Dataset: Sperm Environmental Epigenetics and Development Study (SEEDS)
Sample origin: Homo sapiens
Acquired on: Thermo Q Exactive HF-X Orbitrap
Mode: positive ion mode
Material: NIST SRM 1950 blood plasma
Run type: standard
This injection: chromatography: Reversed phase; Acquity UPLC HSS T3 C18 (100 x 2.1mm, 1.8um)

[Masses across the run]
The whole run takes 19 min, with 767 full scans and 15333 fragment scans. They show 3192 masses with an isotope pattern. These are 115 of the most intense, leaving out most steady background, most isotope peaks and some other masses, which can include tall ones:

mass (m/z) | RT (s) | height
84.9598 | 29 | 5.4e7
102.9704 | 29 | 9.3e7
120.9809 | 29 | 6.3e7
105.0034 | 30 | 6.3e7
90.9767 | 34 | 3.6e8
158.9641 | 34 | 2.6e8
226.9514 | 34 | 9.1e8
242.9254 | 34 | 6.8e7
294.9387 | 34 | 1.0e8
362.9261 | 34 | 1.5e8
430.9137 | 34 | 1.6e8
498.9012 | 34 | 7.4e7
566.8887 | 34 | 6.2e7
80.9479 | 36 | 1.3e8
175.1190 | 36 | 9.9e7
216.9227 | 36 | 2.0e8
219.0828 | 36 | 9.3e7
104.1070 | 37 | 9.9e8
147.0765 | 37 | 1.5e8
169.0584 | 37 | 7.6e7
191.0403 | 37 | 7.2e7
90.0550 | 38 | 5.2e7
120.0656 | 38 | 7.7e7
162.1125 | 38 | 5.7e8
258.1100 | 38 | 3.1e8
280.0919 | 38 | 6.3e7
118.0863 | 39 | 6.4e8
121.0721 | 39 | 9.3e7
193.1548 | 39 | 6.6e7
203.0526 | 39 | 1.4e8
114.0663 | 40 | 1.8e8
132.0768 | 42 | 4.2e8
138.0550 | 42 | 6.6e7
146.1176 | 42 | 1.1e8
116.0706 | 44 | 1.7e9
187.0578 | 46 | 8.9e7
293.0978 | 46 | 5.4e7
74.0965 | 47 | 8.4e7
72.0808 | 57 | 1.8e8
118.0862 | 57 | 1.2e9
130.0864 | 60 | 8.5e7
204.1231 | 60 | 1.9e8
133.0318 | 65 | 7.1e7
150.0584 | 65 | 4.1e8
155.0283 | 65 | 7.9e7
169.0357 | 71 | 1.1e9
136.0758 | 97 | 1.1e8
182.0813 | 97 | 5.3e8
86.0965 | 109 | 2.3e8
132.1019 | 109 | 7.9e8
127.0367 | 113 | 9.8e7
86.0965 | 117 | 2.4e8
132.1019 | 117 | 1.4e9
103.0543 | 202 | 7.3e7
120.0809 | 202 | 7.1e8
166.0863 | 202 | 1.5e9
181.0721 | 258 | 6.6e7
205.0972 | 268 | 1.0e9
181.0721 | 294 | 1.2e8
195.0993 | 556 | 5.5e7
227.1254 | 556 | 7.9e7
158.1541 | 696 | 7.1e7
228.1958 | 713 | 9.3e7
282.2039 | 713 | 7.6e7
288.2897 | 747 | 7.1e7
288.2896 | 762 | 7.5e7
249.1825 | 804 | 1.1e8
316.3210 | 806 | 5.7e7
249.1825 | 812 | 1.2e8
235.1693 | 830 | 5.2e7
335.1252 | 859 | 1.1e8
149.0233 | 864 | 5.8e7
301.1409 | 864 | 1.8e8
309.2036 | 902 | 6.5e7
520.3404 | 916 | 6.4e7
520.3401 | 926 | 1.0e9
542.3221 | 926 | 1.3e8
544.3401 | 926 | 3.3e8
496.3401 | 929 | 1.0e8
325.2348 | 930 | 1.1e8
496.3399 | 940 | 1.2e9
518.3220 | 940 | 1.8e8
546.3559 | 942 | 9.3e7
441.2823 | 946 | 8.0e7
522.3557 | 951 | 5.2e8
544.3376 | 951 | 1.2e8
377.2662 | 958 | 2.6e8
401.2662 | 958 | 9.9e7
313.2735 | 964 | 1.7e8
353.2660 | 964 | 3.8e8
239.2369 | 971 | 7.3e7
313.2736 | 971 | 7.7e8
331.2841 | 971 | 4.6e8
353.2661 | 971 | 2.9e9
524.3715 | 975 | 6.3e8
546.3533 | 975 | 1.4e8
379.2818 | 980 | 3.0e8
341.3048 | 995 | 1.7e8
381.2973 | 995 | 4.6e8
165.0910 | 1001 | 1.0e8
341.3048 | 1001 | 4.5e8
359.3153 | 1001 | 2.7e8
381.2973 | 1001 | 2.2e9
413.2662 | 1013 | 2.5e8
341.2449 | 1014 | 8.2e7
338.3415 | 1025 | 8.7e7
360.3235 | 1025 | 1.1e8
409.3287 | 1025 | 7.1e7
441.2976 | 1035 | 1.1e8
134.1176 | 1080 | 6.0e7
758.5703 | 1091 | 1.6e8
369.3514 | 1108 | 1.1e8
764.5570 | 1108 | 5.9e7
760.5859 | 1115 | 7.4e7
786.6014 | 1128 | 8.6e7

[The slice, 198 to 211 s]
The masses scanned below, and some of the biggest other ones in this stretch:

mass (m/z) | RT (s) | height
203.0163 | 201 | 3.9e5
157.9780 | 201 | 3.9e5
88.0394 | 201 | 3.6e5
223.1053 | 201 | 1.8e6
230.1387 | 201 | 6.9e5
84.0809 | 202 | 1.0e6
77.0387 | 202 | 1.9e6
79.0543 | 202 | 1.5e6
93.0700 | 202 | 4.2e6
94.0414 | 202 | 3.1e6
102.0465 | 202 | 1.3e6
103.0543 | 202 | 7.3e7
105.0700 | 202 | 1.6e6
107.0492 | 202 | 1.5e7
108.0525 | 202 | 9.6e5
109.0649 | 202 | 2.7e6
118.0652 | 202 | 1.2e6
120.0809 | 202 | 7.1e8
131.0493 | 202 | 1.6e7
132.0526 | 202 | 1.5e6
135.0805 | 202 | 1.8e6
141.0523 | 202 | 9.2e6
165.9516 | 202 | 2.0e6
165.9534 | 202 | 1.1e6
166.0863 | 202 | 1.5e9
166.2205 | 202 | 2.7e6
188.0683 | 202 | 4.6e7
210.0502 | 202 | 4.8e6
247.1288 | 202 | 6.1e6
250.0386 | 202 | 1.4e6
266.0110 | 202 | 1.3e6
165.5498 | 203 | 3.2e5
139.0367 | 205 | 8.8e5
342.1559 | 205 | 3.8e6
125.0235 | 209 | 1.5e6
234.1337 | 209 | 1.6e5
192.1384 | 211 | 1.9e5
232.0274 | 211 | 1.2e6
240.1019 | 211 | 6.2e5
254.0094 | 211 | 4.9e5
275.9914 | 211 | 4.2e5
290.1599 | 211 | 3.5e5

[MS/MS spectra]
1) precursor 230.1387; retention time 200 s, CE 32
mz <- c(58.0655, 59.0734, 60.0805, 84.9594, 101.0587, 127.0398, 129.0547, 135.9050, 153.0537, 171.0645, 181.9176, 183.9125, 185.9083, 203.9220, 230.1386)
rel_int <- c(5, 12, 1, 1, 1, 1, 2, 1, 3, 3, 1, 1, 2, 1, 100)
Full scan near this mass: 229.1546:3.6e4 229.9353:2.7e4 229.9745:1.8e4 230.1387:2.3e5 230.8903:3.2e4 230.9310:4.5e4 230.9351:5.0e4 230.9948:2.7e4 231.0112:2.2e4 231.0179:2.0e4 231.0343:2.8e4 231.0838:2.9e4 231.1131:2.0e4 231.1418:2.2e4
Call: The ion is C11H20NO4+. This scan alone may not settle the call. Estimated probability 0.98.
Assigned peaks: m/z 58.0655 C3H8N+; m/z 60.0805 C3H10N+; m/z 127.0398 C6H7O3+; m/z 129.0547 C6H9O3+; m/z 171.0645 C8H11O4+; m/z 230.1386 C11H20NO4+ (precursor)

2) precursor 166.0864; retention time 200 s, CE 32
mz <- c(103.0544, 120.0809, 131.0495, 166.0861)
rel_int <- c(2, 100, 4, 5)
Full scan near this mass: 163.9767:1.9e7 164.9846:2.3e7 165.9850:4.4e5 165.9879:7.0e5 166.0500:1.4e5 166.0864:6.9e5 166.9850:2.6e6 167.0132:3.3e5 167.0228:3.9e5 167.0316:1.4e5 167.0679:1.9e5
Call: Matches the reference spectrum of Phenylalanine. Formula C9H11NO2, ion [M+H]+, structure NC(Cc1ccccc1)C(=O)O. (Carboxylic acids and derivatives).
Assigned peaks: m/z 103.0544 C8H7+; m/z 120.0809 C8H10N+; m/z 131.0495 C9H7O+; m/z 166.0861 C9H12NO2+ (precursor)

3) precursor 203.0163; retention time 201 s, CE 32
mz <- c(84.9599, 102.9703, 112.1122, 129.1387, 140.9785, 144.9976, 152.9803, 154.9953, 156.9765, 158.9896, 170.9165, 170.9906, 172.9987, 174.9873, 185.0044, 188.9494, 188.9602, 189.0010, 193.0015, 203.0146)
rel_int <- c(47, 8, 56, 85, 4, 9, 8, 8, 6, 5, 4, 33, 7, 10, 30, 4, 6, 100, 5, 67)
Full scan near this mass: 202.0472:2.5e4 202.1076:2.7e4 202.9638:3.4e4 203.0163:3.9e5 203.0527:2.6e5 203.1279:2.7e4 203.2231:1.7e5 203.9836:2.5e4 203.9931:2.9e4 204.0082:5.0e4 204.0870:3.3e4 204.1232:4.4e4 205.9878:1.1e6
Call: Neutral losses: CH4O to 170.9906. The spectrum may be mixed.

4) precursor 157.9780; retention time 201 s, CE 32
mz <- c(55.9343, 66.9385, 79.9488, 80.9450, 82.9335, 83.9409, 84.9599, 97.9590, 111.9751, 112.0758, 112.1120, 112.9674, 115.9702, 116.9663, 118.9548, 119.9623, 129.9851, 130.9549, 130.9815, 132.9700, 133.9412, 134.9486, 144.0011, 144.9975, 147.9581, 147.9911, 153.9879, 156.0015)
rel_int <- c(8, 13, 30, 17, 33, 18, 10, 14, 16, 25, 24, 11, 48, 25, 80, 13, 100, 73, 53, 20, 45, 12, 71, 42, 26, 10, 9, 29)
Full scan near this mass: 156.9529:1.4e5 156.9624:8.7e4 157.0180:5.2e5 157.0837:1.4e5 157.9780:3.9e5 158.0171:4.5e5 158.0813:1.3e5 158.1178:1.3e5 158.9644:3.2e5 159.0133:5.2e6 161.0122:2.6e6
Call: Likely inorganic or metal-containing ion. Estimated probability 0.80. The spectrum may be mixed.

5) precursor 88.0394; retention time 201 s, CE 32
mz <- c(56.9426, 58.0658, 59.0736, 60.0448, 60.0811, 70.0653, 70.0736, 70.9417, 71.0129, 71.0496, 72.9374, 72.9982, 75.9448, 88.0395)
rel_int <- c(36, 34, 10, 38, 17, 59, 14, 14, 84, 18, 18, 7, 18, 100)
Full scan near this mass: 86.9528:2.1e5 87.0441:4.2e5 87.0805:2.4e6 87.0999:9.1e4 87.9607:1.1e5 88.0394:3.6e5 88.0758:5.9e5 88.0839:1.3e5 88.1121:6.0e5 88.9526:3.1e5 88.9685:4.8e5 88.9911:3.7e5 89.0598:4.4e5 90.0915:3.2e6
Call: Likely formula C3H5NO2 ([M+H]+, ion C3H6NO2+). The spectrum may be mixed.

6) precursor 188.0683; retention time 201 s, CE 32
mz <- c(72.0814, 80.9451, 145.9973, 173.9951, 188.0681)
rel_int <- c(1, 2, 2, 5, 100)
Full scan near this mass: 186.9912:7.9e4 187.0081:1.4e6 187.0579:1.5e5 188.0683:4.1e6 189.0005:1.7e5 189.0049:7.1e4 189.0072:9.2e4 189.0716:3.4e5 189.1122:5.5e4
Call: Elutes with scan 2, and the two masses fit one molecule, C9H11NO2, as [M+H]+ there and [M+Na]+ here. The ion is then C9H11NNaO2+.

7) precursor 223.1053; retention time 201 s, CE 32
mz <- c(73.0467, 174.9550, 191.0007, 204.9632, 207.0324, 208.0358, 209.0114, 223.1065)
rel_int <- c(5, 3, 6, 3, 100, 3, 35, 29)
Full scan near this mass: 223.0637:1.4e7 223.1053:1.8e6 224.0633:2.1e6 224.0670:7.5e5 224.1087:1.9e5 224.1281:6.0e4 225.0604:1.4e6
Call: Likely siloxane background ion. Estimated probability 0.95. The spectrum may be mixed.

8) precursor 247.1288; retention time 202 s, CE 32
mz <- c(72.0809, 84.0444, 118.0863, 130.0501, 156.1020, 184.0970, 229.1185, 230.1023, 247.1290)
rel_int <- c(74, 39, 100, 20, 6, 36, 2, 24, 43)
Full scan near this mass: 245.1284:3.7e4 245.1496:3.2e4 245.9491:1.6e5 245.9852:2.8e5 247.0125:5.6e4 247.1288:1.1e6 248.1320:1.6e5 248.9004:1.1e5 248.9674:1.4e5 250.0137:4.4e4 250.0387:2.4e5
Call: Likely gamma-glutamylvaline, CC(C)C(NC(=O)CCC(N)C(=O)O)C(=O)O (C10H18N2O5, [M+H]+). Estimated probability 0.71. Class: Carboxylic acids and derivatives.
Structure candidates for C10H18N2O5 [M+H]+, most likely first: gamma-glutamylvaline, CC(C)C(NC(=O)CCC(N)C(=O)O)C(=O)O 71%; 2-amino-5-[[(1S)-1-carboxybutyl]amino]-5-oxopentanoic acid, CCCC(NC(=O)CCC(N)C(=O)O)C(=O)O 4%; something else 25%
Assigned peaks: m/z 72.0809 C4H10N+ valine immonium; m/z 84.0444 C4H6NO+; m/z 118.0863 C5H12NO2+ from *NC(C(=O)O)C(C)C; m/z 130.0501 C5H8NO3+ from *C(=O)CCC(N)C(=O)O; m/z 156.1020 C8H14NO2+; m/z 184.0970 C9H14NO3+; m/z 230.1023 C10H16NO5+; m/z 247.1290 C10H19N2O5+ (precursor)

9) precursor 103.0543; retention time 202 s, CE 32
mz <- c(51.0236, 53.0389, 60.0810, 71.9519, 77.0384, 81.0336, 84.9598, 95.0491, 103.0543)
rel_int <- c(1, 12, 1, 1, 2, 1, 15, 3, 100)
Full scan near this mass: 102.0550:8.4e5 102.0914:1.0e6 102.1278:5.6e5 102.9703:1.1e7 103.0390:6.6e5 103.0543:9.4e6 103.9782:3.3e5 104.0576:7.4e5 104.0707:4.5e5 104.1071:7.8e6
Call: The ion is C8H7+. The spectrum may be mixed.

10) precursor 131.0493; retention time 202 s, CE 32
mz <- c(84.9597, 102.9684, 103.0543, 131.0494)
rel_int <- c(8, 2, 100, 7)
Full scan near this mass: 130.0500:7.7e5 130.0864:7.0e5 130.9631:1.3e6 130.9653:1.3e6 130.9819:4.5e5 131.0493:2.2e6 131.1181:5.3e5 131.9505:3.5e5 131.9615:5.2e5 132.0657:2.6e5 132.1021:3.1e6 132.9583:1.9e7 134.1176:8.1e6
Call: The ion is C9H7O+. Estimated probability 0.99.
Assigned peaks: m/z 103.0543 C8H7+; m/z 131.0494 C9H7O+ (precursor)

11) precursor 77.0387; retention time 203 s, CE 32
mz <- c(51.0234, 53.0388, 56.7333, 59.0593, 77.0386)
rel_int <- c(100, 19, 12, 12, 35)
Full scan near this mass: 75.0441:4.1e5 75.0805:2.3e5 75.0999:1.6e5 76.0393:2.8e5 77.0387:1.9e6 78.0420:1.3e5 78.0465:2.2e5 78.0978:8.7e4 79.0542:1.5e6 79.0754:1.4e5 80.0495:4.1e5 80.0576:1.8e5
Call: The ion is C6H5+. This scan alone may not settle the call. Estimated probability 0.93.
Assigned peaks: m/z 51.0234 C4H3+; m/z 77.0386 C6H5+ (precursor)

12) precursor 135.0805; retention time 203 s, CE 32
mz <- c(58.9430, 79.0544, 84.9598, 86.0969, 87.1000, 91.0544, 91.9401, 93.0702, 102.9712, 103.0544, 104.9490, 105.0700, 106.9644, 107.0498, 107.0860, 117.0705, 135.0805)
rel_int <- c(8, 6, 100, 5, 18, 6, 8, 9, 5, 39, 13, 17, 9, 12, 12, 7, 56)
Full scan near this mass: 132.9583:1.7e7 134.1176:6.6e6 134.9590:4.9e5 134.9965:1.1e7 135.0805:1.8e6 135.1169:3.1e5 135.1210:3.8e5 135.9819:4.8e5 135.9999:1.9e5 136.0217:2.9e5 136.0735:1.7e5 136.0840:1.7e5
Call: Ion formula probably C9H11O+. This spectrum alone may not be enough to confirm it. The spectrum may be mixed.

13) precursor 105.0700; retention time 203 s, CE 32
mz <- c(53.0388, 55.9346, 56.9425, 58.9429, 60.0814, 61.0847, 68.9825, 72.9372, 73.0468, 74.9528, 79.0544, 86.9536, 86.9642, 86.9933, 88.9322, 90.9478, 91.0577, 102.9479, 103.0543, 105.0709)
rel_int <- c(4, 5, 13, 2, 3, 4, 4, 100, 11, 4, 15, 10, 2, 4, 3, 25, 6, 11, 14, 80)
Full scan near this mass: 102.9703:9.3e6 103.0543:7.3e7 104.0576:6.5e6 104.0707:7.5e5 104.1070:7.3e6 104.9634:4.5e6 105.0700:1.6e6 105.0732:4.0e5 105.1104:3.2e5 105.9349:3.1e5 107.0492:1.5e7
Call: The ion is C8H9+. The spectrum may be mixed.

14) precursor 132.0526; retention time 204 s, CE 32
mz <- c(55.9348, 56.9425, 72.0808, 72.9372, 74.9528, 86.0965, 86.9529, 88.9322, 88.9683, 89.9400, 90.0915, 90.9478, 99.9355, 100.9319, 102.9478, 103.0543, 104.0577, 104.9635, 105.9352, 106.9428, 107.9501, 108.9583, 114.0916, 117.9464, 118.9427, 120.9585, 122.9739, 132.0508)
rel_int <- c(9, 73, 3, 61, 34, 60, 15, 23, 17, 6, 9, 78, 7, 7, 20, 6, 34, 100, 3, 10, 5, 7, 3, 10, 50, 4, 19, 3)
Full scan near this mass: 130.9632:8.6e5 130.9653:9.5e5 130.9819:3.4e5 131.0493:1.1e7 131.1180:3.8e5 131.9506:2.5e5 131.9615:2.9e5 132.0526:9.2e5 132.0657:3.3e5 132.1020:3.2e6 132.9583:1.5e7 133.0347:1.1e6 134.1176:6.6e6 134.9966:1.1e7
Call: Neutral losses: CO to 104.0577. The spectrum may be mixed.

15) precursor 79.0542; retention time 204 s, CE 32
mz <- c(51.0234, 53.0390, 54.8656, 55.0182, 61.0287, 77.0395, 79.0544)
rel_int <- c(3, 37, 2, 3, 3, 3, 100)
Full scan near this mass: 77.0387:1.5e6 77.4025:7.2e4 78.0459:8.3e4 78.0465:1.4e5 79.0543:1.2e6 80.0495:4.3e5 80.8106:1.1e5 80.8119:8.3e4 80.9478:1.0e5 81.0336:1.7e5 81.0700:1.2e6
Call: The ion is C6H7+. Estimated probability 1.00.
Assigned peaks: m/z 51.0234 C4H3+; m/z 53.0390 C4H5+; m/z 79.0544 C6H7+ (precursor)

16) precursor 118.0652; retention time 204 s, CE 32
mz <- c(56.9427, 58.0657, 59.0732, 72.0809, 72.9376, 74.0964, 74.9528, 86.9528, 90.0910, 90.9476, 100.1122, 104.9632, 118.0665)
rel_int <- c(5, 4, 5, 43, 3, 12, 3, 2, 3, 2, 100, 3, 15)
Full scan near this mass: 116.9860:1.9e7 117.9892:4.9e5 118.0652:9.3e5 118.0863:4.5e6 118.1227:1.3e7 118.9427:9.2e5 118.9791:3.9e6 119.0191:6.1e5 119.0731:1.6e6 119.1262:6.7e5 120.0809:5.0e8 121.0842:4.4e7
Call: The ion is C8H8N+. The spectrum may be mixed.

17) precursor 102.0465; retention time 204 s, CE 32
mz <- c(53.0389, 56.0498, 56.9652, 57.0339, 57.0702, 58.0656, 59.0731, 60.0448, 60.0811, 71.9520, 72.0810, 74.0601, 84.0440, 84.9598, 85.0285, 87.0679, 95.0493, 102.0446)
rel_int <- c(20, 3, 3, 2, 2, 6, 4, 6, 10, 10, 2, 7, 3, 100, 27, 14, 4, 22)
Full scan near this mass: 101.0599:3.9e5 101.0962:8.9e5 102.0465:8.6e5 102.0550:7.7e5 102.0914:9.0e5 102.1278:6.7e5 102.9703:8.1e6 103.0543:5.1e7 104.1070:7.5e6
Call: Unassigned. The spectrum may be mixed.

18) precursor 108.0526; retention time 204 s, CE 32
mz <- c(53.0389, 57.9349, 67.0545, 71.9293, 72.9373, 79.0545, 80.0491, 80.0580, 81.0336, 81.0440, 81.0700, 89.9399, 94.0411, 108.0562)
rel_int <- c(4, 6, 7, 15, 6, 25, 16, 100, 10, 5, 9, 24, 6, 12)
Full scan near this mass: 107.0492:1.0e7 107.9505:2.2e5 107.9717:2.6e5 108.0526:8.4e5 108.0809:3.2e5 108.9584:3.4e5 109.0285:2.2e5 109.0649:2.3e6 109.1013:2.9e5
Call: Neutral losses: CO to 80.0580.

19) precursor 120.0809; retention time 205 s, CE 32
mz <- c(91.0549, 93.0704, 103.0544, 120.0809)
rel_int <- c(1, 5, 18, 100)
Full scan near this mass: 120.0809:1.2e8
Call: The ion is C8H10N+. May be an in-source fragment. Estimated probability 1.00.
Assigned peaks: m/z 91.0549 C7H7+; m/z 93.0704 C7H9+; m/z 103.0544 C8H7+; m/z 120.0809 C8H10N+ (precursor)

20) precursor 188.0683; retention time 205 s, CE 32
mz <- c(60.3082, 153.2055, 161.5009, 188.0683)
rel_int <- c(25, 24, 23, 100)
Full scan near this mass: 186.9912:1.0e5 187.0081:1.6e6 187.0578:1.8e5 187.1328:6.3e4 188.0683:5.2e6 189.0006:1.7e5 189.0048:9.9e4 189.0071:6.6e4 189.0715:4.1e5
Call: Comes out with scan 2, and the two masses fit one molecule, C9H11NO2, as [M+H]+ there and [M+Na]+ here. The ion is then C9H11NNaO2+.

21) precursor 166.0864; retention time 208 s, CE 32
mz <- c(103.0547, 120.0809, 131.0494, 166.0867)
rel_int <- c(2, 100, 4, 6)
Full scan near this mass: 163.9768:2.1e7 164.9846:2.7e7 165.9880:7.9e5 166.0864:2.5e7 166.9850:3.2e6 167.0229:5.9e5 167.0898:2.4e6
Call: [M+H]+, C9H11NO2, C(=O)(O)C(N)Cc1ccccc1, Phenylalanine [level 2].
Assigned peaks: m/z 103.0547 C8H7+; m/z 120.0809 C8H10N+; m/z 131.0494 C9H7O+; m/z 166.0867 C9H12NO2+ (precursor)

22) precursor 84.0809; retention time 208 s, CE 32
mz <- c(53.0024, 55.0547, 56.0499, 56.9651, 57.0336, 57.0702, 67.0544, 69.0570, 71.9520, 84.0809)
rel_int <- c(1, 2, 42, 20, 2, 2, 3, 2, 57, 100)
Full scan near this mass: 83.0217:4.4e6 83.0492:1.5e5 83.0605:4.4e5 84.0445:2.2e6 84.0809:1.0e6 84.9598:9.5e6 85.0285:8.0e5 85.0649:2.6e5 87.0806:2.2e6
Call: The ion is C5H10N+. The spectrum may be mixed.

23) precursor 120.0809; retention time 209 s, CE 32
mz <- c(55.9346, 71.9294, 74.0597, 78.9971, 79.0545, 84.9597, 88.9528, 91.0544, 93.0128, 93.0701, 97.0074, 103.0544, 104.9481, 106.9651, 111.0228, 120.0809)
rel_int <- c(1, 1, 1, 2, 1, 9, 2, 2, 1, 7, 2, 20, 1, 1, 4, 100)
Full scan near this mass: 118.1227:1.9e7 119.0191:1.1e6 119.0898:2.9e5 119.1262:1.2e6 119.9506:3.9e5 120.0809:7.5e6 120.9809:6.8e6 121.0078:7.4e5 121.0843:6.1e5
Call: Elutes with scan 21, which has this ion among its fragments, so it may be a piece formed before the scan. From this scan alone: The ion is C8H10N+. Estimated probability 1.00. Class: Organonitrogen compounds. May be an in-source fragment.
Assigned peaks: m/z 91.0544 C7H7+; m/z 93.0701 C7H9+; m/z 103.0544 C8H7+; m/z 120.0809 C8H10N+ (precursor)

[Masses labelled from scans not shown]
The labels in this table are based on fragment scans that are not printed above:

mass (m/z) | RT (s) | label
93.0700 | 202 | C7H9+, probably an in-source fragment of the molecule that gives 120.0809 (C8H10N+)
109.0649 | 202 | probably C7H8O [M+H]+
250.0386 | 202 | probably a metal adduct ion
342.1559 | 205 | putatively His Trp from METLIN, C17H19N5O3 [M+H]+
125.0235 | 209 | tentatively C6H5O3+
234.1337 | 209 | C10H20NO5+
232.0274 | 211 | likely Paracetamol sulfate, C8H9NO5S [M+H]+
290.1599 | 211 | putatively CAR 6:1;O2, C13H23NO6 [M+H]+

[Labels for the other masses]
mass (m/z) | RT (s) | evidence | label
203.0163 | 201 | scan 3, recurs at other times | unknown (perhaps background, or a peak's tail)
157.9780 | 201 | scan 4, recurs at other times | probably an inorganic or metal-containing ion (perhaps background, or a peak's tail)
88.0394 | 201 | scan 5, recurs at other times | probably C3H5NO2 [M+H]+ (the spectrum may be mixed) (perhaps background, or a peak's tail)
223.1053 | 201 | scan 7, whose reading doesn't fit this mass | unknown
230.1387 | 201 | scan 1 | probably C11H20NO4+
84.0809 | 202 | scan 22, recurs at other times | probably C5H10N+ (the spectrum may be mixed) (perhaps background, or a peak's tail)
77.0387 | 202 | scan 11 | probably C6H5+
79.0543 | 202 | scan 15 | C6H7+
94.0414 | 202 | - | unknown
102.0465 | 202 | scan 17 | unknown
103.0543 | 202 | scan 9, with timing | C8H7+, probably an in-source fragment of the molecule that gives 120.0809 (C8H10N+)
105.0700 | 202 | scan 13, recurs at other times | probably C8H9+ (the spectrum may be mixed) (perhaps background, or a peak's tail)
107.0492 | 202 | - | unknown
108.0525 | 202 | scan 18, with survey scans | probably an isotope peak of 107.0492
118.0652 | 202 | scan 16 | probably C8H8N+ (the spectrum may be mixed)
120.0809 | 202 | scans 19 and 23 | C8H10N+
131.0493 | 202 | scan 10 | C9H7O+
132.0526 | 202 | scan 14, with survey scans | probably an isotope peak of 131.0493
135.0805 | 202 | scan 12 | tentatively C9H11O+ (the spectrum may be mixed)
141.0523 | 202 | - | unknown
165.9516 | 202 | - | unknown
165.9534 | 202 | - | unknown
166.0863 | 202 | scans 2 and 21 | putatively Phenylalanine, C9H11NO2 [M+H]+
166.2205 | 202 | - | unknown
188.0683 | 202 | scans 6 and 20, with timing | probably [M+Na]+ of the molecule that gives 166.0863 (putatively Phenylalanine)
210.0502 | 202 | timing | probably [M+2Na-H]+ of the molecule that gives 166.0863 (putatively Phenylalanine)
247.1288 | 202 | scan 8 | likely gamma-glutamylvaline, C10H18N2O5 [M+H]+
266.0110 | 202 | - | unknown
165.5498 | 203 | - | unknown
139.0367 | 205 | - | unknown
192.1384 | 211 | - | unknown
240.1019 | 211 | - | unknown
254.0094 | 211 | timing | probably [M+Na]+ of the molecule that gives 232.0274 (likely Paracetamol sulfate)
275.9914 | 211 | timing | probably [M+2Na-H]+ of the molecule that gives 232.0274 (likely Paracetamol sulfate)

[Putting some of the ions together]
- At 202 s, 3 masses probably come from one molecule, putatively Phenylalanine (C9H11NO2): 166.0863 [M+H]+, 188.0683 [M+Na]+ and 210.0502 [M+2Na-H]+.
- At 211 s, 3 masses probably come from one molecule, likely Paracetamol sulfate (C8H9NO5S): 232.0274 [M+H]+, 254.0094 [M+Na]+ and 275.9914 [M+2Na-H]+.